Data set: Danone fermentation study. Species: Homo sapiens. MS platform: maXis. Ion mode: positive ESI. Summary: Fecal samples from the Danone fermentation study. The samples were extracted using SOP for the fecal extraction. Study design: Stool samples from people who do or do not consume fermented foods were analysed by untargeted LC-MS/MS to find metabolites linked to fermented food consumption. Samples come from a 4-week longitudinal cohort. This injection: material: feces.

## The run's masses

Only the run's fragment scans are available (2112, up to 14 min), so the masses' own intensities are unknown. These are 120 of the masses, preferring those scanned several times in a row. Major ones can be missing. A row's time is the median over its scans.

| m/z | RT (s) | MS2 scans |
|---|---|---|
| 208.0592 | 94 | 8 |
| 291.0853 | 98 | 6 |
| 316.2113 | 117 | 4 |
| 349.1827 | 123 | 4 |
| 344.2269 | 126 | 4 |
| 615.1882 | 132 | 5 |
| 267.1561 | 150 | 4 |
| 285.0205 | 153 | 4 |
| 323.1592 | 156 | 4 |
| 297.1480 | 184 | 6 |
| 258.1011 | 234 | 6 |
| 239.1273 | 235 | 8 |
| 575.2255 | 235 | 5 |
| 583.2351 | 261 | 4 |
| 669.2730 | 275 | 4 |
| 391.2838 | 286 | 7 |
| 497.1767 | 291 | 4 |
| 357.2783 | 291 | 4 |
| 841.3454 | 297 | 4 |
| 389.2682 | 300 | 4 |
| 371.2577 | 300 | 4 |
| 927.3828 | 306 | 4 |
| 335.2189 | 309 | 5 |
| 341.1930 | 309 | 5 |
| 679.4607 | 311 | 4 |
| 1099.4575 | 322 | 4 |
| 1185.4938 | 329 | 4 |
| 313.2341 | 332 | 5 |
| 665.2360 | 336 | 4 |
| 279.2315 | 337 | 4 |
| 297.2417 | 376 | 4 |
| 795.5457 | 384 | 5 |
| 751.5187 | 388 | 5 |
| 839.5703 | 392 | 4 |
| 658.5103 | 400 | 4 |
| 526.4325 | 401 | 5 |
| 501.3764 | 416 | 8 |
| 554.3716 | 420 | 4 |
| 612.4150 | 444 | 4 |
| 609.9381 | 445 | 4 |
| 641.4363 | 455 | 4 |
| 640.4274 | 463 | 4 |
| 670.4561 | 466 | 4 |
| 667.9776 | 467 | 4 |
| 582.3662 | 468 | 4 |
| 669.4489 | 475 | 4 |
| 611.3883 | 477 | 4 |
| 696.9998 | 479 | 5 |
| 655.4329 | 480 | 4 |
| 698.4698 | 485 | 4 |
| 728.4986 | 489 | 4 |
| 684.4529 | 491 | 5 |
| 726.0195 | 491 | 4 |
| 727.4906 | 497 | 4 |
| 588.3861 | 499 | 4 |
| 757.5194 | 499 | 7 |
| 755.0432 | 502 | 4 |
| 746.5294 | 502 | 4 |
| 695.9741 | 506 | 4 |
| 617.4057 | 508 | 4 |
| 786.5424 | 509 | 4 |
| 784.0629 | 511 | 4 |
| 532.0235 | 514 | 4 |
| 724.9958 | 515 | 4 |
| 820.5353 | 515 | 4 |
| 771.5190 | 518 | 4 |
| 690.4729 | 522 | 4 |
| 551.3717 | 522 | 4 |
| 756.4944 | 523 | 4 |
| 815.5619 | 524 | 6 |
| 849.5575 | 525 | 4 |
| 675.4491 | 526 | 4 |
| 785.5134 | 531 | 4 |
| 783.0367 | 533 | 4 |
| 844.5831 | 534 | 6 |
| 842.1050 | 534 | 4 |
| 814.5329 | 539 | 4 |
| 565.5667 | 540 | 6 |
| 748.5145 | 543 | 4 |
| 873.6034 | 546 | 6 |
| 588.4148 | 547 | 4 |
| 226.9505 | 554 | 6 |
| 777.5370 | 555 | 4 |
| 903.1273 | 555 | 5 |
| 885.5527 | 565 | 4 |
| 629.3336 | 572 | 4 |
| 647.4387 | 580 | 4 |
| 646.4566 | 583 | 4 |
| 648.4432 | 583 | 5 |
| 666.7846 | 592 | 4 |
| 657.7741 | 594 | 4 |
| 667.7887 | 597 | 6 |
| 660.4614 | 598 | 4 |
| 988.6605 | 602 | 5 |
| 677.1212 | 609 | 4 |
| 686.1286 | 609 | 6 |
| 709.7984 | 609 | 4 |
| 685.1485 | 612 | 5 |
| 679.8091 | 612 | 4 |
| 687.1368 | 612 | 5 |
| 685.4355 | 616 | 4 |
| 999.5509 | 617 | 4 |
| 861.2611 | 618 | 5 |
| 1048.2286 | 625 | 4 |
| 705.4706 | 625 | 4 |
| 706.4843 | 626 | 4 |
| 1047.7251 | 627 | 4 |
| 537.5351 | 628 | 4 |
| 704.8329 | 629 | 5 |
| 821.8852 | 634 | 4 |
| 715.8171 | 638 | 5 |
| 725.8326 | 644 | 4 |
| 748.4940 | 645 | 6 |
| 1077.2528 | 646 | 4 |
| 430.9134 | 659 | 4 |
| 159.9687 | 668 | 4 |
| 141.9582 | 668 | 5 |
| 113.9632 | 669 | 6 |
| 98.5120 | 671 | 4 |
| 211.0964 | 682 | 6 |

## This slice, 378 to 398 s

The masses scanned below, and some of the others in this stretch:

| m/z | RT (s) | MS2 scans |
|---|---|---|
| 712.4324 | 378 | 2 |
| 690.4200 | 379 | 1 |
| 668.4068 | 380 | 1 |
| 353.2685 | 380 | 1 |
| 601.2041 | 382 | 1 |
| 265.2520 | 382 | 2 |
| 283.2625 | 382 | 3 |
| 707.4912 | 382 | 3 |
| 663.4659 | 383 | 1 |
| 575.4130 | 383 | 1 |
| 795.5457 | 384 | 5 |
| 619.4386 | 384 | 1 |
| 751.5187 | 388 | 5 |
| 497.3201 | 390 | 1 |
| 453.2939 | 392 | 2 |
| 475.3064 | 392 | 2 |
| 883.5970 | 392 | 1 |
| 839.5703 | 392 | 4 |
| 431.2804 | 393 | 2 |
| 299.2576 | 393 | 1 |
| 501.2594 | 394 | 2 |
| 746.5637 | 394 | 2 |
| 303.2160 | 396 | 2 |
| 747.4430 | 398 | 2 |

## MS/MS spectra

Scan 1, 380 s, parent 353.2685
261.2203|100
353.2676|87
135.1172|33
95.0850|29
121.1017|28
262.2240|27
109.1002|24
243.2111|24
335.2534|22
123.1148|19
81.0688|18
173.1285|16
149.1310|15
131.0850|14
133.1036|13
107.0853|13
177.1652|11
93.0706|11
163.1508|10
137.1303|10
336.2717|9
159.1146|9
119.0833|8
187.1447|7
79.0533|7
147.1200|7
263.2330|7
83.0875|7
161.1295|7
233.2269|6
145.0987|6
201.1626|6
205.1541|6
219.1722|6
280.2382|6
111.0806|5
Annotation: A weak lead: MG 18:3, C21H36O4, [M+H]+. Confidence 0.55.
Fragment ions: 79.0533: C6H7+; 81.0688: C6H9+; 95.0850: C7H11+; 107.0853: C8H11+; 109.1002: C8H13+; 111.0806: C7H11O+; 121.1017: C9H13+; 131.0850: C10H11+; 135.1172: C10H15+; 149.1310: C11H17+; 233.2269: C17H29+; 243.2111: C18H27+; 261.2203: C18H29O+; 353.2676: C21H37O4+ precursor

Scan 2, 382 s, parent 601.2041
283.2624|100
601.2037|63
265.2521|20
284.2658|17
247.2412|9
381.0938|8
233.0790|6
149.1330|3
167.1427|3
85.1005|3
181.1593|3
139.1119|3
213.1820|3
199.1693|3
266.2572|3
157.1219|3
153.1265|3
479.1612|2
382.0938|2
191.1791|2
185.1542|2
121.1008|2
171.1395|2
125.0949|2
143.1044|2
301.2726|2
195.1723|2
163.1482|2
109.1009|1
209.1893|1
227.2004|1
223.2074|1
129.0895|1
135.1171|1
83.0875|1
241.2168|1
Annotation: Best ion formula, uncertain: C32H34NaO10+. A better scan would help confirm this. Much of the strong signal is not assigned to this ion.

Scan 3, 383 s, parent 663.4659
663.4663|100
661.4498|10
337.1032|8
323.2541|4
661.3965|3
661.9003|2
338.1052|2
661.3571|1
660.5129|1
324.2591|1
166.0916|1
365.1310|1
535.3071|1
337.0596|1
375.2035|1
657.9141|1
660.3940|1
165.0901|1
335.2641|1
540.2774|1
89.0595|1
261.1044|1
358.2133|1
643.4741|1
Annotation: Best ion formula, uncertain: C33H68NaO11+. Another ion of the same compound would help confirm this.

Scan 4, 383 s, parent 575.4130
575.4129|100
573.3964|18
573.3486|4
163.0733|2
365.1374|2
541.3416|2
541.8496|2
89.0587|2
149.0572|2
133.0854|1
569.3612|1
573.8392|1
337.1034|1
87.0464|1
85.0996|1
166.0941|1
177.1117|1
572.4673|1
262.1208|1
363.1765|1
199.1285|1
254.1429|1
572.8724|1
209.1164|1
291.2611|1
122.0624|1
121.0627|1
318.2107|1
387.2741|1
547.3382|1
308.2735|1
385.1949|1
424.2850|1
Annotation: Best ion formula, uncertain: C29H60NaO9+. Another ion of the same compound would help confirm this.

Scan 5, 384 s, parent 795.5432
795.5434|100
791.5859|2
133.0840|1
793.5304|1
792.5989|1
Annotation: Best ion formula, uncertain: C39H80NaO14+. Another ion of the same compound would help confirm this.

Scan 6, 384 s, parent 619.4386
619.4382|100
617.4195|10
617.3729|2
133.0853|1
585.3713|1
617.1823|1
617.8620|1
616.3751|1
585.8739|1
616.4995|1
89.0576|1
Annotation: Best ion formula, uncertain: C31H64NaO10+. Another ion of the same compound would help confirm this.

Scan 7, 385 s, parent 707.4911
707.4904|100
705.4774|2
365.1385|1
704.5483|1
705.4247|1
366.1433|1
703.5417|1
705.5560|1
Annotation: Best ion formula, uncertain: C35H72NaO12+. Another ion of the same compound would help confirm this.

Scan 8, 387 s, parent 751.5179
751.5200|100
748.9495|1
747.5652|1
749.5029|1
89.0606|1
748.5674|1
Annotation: Best ion formula, uncertain: C37H76NaO13+. Another ion of the same compound would help confirm this.

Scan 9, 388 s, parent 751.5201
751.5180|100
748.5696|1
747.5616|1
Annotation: Best ion formula, uncertain: C37H76NaO13+. Another ion of the same compound would help confirm this.

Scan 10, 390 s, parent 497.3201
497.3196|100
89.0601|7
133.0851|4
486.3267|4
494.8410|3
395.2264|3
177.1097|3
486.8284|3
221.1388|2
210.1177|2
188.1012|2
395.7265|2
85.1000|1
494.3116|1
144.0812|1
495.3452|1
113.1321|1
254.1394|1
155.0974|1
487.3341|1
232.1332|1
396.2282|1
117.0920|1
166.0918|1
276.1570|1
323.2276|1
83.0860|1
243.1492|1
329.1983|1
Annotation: Fragments with one fitting formula: 113.1321 C8H17+, 89.0601 C4H9O2+, 85.1000 C6H13+, 83.0860 C6H11+. Formula: undetermined. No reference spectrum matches.

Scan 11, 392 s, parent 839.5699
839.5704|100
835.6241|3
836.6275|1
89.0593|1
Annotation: Best ion formula, uncertain: C41H84NaO15+. Another ion of the same compound would help confirm this.

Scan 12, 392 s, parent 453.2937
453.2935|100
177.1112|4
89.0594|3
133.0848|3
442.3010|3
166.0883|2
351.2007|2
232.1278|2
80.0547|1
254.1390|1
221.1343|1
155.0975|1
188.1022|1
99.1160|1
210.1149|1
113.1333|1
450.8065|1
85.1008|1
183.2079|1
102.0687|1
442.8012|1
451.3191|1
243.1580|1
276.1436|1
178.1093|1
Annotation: Fragments with one fitting formula: 99.1160 C7H15+, 89.0594 C4H9O2+, 85.1008 C6H13+. Formula: undetermined. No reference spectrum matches.

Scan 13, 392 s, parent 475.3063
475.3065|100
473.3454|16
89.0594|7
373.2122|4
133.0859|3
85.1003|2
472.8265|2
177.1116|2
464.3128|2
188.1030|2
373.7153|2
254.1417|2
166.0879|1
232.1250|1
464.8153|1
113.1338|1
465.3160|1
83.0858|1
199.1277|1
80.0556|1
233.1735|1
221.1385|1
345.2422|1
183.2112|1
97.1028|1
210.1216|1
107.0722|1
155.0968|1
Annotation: Fragments with one fitting formula: 133.0859 C6H13O3+, 89.0594 C4H9O2+, 85.1003 C6H13+, 83.0858 C6H11+. Formula: undetermined. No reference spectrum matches.

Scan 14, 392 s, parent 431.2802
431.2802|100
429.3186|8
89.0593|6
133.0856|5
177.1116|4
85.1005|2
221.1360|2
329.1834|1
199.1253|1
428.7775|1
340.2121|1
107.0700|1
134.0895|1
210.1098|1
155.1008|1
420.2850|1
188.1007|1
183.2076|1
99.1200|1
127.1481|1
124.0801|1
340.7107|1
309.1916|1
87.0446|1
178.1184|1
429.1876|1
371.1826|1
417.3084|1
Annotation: Fragments with one fitting formula: 133.0856 C6H13O3+, 127.1481 C9H19+, 107.0700 C4H11O3+, 89.0593 C4H9O2+, 87.0446 C4H7O2+, 85.1005 C6H13+. Formula: undetermined. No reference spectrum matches.

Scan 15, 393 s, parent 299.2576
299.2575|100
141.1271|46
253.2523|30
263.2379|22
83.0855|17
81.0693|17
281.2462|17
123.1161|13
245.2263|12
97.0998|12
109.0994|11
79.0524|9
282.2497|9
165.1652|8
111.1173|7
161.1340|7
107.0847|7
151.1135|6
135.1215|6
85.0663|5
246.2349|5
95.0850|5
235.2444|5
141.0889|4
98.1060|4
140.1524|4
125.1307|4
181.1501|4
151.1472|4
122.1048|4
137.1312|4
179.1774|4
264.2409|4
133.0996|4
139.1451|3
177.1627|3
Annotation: C18H35O3+; most likely C18H34O3 as [M+H]+. No structure assigned. Confidence 0.85.
Chance of each structure for C18H34O3 [M+H]+: 10-Oxooctadecanoic acid, CCCCCCCCC(=O)CCCCCCCCC(=O)O 26%; FA 18:1+1O, CCCCCCCCC1OC1CCCCCCCC(=O)O 5%; something else 69%
Fragment ions: 81.0693: C6H9+; 83.0855: C6H11+; 95.0850: C7H11+; 97.0998: C7H13+; 107.0847: C8H11+; 111.1173: C8H15+; 123.1161: C9H15+; 137.1312: C10H17+; 141.1271: C9H17O+; 151.1472: C11H19+; 245.2263: C18H29+; 253.2523: C17H33O+; 281.2462: C18H33O2+; 299.2575: C18H35O3+ precursor

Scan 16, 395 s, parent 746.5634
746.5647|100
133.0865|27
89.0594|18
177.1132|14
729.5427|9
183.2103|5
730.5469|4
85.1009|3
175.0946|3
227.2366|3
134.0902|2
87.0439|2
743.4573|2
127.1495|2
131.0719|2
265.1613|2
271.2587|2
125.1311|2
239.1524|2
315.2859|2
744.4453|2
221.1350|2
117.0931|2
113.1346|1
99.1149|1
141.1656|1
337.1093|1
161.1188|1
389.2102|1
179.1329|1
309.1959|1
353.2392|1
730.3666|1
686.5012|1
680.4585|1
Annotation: The ion is C37H80NO13+. A better scan would help confirm this.

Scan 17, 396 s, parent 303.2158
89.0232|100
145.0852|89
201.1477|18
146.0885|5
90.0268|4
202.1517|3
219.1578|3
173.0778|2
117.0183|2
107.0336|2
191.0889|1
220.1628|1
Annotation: [M+H]+ of C16H30O5, probably dibutyl 2-butoxybutanedioate, CCCCOC(=O)CC(OCCCC)C(=O)OCCCC. Confidence 0.72.
Chance of each structure for C16H30O5 [M+H]+: dibutyl 2-butoxybutanedioate, CCCCOC(=O)CC(OCCCC)C(=O)OCCCC 72%; bis(2-methylpropyl) 2-(2-methylpropoxy)butanedioate, CC(C)COC(=O)CC(OCC(C)C)C(=O)OCC(C)C 3%; something else 25%
Fragment ions: 89.0232: C3H5O3+; 145.0852: C7H13O3+; 201.1477: C11H21O3+

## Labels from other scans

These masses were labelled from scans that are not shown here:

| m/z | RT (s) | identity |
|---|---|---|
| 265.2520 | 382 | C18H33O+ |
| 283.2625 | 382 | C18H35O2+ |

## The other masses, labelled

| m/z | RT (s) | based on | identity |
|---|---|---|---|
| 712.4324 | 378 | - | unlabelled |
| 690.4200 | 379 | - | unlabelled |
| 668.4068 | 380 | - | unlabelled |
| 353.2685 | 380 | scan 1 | tentatively MG 18:3, C21H36O4 [M+H]+ |
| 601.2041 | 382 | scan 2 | tentatively C32H34NaO10+ (the spectrum may be mixed) |
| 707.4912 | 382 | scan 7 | tentatively C35H72NaO12+, in a PEG-type series, so probably a contaminant |
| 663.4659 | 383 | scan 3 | tentatively C33H68NaO11+, in a PEG-type series, so probably a contaminant |
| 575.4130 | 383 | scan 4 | tentatively C29H60NaO9+, in a PEG-type series, so probably a contaminant |
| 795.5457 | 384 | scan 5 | tentatively C39H80NaO14+, in a PEG-type series, so probably a contaminant |
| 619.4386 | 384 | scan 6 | tentatively C31H64NaO10+, in a PEG-type series, so probably a contaminant |
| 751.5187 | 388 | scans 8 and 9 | tentatively C37H76NaO13+, in a PEG-type series, so probably a contaminant |
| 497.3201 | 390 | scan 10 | unlabelled |
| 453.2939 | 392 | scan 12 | unlabelled |
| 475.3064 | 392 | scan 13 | unlabelled |
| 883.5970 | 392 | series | probably an ethoxylated polymer, in a series 44.026 Da apart in neutral mass |
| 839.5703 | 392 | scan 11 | tentatively C41H84NaO15+, in a PEG-type series, so probably a contaminant |
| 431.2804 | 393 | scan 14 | unlabelled |
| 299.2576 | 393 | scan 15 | probably C18H34O3 [M+H]+ |
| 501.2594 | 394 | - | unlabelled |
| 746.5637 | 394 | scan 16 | probably C37H80NO13+, in a PEG-type series, so probably a contaminant |
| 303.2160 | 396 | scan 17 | likely dibutyl 2-butoxybutanedioate, C16H30O5 [M+H]+, usually a lab contaminant |
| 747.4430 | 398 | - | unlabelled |